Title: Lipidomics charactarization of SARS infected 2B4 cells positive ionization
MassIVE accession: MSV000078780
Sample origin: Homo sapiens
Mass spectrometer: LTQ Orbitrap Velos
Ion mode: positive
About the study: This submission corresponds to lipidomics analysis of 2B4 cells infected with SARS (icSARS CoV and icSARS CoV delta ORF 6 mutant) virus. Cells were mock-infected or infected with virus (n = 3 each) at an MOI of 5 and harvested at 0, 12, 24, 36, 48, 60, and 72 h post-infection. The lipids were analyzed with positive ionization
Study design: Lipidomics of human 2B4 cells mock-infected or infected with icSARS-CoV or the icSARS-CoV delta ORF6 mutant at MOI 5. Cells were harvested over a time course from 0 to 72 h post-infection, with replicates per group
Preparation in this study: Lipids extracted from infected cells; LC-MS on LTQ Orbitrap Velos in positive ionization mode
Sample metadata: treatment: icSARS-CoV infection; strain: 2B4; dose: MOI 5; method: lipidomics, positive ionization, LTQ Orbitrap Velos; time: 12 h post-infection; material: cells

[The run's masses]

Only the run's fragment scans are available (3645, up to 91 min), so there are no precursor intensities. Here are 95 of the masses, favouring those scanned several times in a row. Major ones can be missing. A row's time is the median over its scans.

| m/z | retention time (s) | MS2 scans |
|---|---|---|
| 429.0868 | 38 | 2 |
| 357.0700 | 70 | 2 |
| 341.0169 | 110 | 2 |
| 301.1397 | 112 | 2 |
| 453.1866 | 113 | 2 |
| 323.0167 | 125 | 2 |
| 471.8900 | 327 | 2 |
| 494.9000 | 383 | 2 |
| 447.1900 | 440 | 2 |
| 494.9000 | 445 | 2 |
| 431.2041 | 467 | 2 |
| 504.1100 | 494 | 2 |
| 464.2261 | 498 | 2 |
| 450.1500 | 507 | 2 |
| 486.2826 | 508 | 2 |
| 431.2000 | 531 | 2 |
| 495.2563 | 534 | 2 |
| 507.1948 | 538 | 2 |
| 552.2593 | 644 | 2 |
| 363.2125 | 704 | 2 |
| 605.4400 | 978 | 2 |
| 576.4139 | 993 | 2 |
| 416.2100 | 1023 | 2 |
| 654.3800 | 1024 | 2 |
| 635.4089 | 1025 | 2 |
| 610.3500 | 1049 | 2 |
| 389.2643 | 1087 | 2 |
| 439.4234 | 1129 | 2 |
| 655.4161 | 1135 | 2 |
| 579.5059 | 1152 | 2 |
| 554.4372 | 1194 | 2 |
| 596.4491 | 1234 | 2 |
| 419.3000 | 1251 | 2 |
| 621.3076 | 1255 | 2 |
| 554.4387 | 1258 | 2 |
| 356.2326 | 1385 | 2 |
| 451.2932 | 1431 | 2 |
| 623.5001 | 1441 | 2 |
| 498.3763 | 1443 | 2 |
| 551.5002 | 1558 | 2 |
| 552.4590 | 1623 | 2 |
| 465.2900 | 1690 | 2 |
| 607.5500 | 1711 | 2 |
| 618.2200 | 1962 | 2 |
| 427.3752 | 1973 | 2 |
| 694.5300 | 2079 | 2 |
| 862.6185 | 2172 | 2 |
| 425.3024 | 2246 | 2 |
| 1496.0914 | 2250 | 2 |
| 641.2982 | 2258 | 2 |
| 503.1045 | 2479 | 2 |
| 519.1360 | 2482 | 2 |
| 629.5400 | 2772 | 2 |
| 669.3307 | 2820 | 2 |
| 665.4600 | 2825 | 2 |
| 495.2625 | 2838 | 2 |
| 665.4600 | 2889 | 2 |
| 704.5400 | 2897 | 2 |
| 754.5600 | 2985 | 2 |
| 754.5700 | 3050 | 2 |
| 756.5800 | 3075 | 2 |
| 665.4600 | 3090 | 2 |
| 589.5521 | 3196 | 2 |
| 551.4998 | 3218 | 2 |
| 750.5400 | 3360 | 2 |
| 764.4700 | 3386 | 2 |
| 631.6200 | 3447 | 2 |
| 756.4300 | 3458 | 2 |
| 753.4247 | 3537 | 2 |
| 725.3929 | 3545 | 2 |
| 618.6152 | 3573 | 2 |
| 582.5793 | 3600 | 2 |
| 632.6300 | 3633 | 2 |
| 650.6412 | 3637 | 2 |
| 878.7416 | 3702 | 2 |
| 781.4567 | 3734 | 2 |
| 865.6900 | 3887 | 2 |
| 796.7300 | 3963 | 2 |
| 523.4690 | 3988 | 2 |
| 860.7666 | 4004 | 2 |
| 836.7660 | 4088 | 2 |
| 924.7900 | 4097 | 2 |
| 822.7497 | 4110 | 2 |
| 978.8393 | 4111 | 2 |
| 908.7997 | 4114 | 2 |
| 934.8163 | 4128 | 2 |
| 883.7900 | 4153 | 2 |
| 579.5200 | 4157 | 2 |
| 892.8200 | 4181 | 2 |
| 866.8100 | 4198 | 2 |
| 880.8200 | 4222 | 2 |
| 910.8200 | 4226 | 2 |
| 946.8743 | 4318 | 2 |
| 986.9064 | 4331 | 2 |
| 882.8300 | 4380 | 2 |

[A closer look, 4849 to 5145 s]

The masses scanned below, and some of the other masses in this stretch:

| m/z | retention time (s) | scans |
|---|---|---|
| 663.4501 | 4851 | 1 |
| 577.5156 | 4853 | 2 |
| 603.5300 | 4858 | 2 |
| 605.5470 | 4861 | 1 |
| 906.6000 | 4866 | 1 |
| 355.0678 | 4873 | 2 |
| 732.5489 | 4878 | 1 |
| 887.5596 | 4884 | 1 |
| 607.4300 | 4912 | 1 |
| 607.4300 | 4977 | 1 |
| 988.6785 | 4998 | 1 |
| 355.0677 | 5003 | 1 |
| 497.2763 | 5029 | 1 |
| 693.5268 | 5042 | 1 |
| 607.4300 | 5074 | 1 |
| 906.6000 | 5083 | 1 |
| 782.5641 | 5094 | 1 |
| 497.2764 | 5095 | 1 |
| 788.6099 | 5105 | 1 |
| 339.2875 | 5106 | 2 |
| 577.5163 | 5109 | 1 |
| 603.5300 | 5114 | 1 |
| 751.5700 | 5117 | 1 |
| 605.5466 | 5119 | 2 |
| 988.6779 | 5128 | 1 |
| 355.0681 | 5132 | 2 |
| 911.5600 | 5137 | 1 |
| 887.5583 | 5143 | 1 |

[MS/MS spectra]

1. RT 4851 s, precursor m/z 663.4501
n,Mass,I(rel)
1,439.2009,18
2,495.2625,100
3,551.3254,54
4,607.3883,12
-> Likely Tris(2,4-di-tert-butylphenyl)phosphate, CC(C)(C)c1ccc(OP(=O)(Oc2ccc(C(C)(C)C)cc2C(C)(C)C)Oc2ccc(C(C)(C)C)cc2C(C)(C)C)c(C(C)(C)C)c1 or a close isomer (C42H63O4P, [M+H]+). Likely class: Organic phosphoric acids and derivatives.
Candidates for C42H63O4P [M+H]+, with the chance of each: Tris(2,4-di-tert-butylphenyl)phosphate, CC(C)(C)c1ccc(OP(=O)(Oc2ccc(C(C)(C)C)cc2C(C)(C)C)Oc2ccc(C(C)(C)C)cc2C(C)(C)C)c(C(C)(C)C)c1 (0.43); tris(3,5-ditert-butylphenyl) phosphate, CC(C)(C)c1cc(OP(=O)(Oc2cc(C(C)(C)C)cc(C(C)(C)C)c2)Oc2cc(C(C)(C)C)cc(C(C)(C)C)c2)cc(C(C)(C)C)c1 (0.04); not listed (0.53)
Peak assignments: 439.2009 = C26H32O4P+; 495.2625 = C30H40O4P+ (C12H24 lost); 551.3254 = C34H48O4P+ (C8H16 lost); 607.3883 = C38H56O4P+ (C4H8 lost)

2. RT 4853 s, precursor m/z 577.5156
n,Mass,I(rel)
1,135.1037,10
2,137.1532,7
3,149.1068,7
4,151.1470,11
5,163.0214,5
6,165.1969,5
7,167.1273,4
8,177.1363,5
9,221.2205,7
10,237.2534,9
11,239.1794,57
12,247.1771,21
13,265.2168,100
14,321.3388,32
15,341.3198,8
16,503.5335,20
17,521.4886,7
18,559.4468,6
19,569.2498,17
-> Ion formula probably C37H69O4+.

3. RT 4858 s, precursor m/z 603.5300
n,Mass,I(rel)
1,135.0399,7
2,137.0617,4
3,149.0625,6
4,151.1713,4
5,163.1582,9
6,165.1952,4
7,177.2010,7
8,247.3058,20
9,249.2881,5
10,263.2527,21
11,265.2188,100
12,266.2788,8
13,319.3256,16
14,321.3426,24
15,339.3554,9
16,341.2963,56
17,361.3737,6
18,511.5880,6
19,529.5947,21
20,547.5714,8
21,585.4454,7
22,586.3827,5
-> The ion is C39H71O4+. This scan alone may not settle the call.

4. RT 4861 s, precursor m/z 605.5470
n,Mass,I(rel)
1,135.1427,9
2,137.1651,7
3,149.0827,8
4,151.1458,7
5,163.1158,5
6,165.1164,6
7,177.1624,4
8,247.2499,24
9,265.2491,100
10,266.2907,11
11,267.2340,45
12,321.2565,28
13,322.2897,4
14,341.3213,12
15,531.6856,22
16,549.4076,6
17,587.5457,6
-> Ion formula probably C39H73O4+.

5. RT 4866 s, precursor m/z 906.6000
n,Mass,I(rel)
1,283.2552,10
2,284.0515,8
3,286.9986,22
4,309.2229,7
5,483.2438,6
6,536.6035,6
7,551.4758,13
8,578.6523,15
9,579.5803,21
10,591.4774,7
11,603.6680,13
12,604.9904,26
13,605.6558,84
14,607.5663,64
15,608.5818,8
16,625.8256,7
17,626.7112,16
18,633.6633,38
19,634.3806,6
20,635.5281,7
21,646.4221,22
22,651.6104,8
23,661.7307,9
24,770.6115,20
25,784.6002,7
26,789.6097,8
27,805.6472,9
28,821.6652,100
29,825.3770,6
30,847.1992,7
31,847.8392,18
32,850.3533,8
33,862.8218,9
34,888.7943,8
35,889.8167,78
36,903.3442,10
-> Ion formula probably C47H89NO13P+. Another ion of the same compound would help confirm this.

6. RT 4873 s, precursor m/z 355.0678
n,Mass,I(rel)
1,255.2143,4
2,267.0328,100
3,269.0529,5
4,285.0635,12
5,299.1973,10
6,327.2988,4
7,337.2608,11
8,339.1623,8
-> Likely siloxane background ion. This scan alone may not settle the call.

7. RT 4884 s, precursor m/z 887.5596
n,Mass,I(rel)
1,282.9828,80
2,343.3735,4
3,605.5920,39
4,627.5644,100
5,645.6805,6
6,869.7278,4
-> Tentatively the lipid PI 36:1 (C45H85O13P, [M+Na]+). This scan alone may not settle the call.
Peak assignments: 627.5644 = C40H76NaO3+

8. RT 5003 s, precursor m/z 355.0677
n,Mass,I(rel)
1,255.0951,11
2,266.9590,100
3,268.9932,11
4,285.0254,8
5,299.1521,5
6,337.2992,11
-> Likely siloxane background ion. This scan alone may not settle the call.

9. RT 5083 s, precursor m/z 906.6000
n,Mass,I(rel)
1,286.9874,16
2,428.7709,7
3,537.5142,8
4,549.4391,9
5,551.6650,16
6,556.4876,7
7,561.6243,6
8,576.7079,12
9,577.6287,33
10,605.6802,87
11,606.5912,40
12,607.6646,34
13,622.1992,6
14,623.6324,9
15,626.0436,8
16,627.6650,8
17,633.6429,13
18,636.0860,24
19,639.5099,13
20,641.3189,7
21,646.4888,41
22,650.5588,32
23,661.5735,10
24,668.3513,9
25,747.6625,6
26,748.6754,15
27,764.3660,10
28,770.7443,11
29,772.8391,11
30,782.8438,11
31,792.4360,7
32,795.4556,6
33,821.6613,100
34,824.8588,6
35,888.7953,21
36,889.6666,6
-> Ion formula probably C47H89NO13P+. Another ion of the same compound would help confirm this.

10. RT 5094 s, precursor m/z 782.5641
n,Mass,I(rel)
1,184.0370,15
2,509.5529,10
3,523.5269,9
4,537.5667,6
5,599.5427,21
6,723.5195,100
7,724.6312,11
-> Ion formula probably C44H81NO8P+. This scan alone may not settle the call.

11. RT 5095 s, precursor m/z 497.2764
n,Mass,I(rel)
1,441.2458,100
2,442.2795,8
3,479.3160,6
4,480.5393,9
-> The ion is C28H43NaO4P+. Another ion of the same compound would help confirm this. Some main peaks are unassigned, so the spectrum may be mixed.

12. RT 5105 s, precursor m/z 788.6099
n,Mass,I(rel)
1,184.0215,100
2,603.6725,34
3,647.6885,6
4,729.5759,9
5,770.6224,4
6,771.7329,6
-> Ion formula probably C44H87NO8P+. This scan alone may not settle the call.

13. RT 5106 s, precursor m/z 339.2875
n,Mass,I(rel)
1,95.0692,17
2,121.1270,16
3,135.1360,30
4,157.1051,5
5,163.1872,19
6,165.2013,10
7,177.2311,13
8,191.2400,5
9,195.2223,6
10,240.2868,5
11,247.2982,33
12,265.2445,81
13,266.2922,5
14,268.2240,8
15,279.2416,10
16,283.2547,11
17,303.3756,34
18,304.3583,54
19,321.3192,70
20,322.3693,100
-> The ion is C21H39O3+. This scan alone may not settle the call. Some main peaks are unassigned, so the spectrum may be mixed.

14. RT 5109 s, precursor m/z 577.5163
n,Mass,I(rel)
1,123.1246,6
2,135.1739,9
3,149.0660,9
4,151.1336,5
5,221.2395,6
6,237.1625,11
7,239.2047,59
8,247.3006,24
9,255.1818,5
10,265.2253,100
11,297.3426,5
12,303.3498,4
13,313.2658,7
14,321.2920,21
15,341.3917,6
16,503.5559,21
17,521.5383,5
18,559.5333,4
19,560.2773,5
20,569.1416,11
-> The ion is C37H69O4+. This scan alone may not settle the call. Some main peaks are unassigned, so the spectrum may be mixed.

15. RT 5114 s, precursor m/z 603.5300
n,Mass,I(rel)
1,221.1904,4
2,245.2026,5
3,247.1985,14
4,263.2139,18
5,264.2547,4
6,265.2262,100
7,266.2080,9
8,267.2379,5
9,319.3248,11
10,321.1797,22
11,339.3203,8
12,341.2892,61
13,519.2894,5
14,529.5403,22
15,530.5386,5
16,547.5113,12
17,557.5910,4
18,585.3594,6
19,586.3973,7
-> Ion formula probably C39H71O4+. This scan alone may not settle the call. Some main peaks are unassigned, so the spectrum may be mixed.

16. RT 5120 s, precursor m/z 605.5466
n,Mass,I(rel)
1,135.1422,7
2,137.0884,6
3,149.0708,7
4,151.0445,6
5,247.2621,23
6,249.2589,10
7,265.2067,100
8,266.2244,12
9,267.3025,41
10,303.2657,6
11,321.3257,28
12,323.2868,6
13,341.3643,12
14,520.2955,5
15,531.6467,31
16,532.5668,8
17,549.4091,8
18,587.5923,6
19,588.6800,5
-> The ion is C39H73O4+. This scan alone may not settle the call.

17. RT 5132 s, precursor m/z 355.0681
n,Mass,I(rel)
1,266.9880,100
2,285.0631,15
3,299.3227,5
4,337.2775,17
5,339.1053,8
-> Likely siloxane background ion. This scan alone may not settle the call.

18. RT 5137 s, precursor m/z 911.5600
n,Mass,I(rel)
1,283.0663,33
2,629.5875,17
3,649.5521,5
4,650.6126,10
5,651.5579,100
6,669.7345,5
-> Tentatively the lipid PI 40:6 (C49H83O13P, [M+H]+). This scan alone may not settle the call.

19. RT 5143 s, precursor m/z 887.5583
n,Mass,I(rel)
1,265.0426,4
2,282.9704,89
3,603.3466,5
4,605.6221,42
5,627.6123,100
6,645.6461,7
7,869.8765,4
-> Ion formula probably C47H84O13P+. This scan alone may not settle the call.
Peak assignments: 603.3466 = C27H56O12P+; 605.6221 = C41H81O2+

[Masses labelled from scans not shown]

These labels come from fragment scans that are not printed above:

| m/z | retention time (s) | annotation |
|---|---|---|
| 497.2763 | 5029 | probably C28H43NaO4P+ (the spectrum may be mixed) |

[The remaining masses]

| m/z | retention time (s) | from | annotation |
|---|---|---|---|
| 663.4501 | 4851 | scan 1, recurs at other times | likely Tris(2,4-di-tert-butylphenyl)phosphate or an isomer, C42H63O4P [M+H]+, usually a lab contaminant (perhaps background, or a peak's tail) |
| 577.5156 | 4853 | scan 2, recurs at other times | tentatively C37H69O4+ (perhaps background, or a peak's tail) |
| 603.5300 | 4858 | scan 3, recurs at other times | probably C39H71O4+ (perhaps background, or a peak's tail) |
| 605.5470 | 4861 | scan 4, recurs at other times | tentatively C39H73O4+ (perhaps background, or a peak's tail) |
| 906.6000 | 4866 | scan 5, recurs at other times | tentatively C47H89NO13P+ (perhaps background, or a peak's tail) |
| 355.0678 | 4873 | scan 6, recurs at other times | probably a siloxane background ion (perhaps background, or a peak's tail) |
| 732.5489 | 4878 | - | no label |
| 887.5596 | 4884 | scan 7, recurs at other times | tentatively PI 36:1, C45H85O13P [M+Na]+ (perhaps background, or a peak's tail) |
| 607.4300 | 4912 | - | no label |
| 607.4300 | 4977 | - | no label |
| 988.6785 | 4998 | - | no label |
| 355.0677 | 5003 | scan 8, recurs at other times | probably a siloxane background ion (perhaps background, or a peak's tail) |
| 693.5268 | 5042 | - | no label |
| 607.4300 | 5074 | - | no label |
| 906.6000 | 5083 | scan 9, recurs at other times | tentatively C47H89NO13P+ (perhaps background, or a peak's tail) |
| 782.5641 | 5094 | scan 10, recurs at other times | tentatively C44H81NO8P+ (perhaps background, or a peak's tail) |
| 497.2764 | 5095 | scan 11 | probably C28H43NaO4P+ (the spectrum may be mixed) |
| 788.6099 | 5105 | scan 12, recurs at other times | tentatively C44H87NO8P+ (perhaps background, or a peak's tail) |
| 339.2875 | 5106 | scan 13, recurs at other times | probably C21H39O3+ (the spectrum may be mixed) (perhaps background, or a peak's tail) |
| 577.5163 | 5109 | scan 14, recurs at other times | probably C37H69O4+ (the spectrum may be mixed) (perhaps background, or a peak's tail) |
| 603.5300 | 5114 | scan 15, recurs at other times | tentatively C39H71O4+ (the spectrum may be mixed) (perhaps background, or a peak's tail) |
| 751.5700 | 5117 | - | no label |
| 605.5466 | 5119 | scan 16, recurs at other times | probably C39H73O4+ (perhaps background, or a peak's tail) |
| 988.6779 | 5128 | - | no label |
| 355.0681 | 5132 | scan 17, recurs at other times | probably a siloxane background ion (perhaps background, or a peak's tail) |
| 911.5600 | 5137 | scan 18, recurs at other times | tentatively PI 40:6, C49H83O13P [M+H]+ (perhaps background, or a peak's tail) |
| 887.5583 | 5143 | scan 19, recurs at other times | tentatively C47H84O13P+ (perhaps background, or a peak's tail) |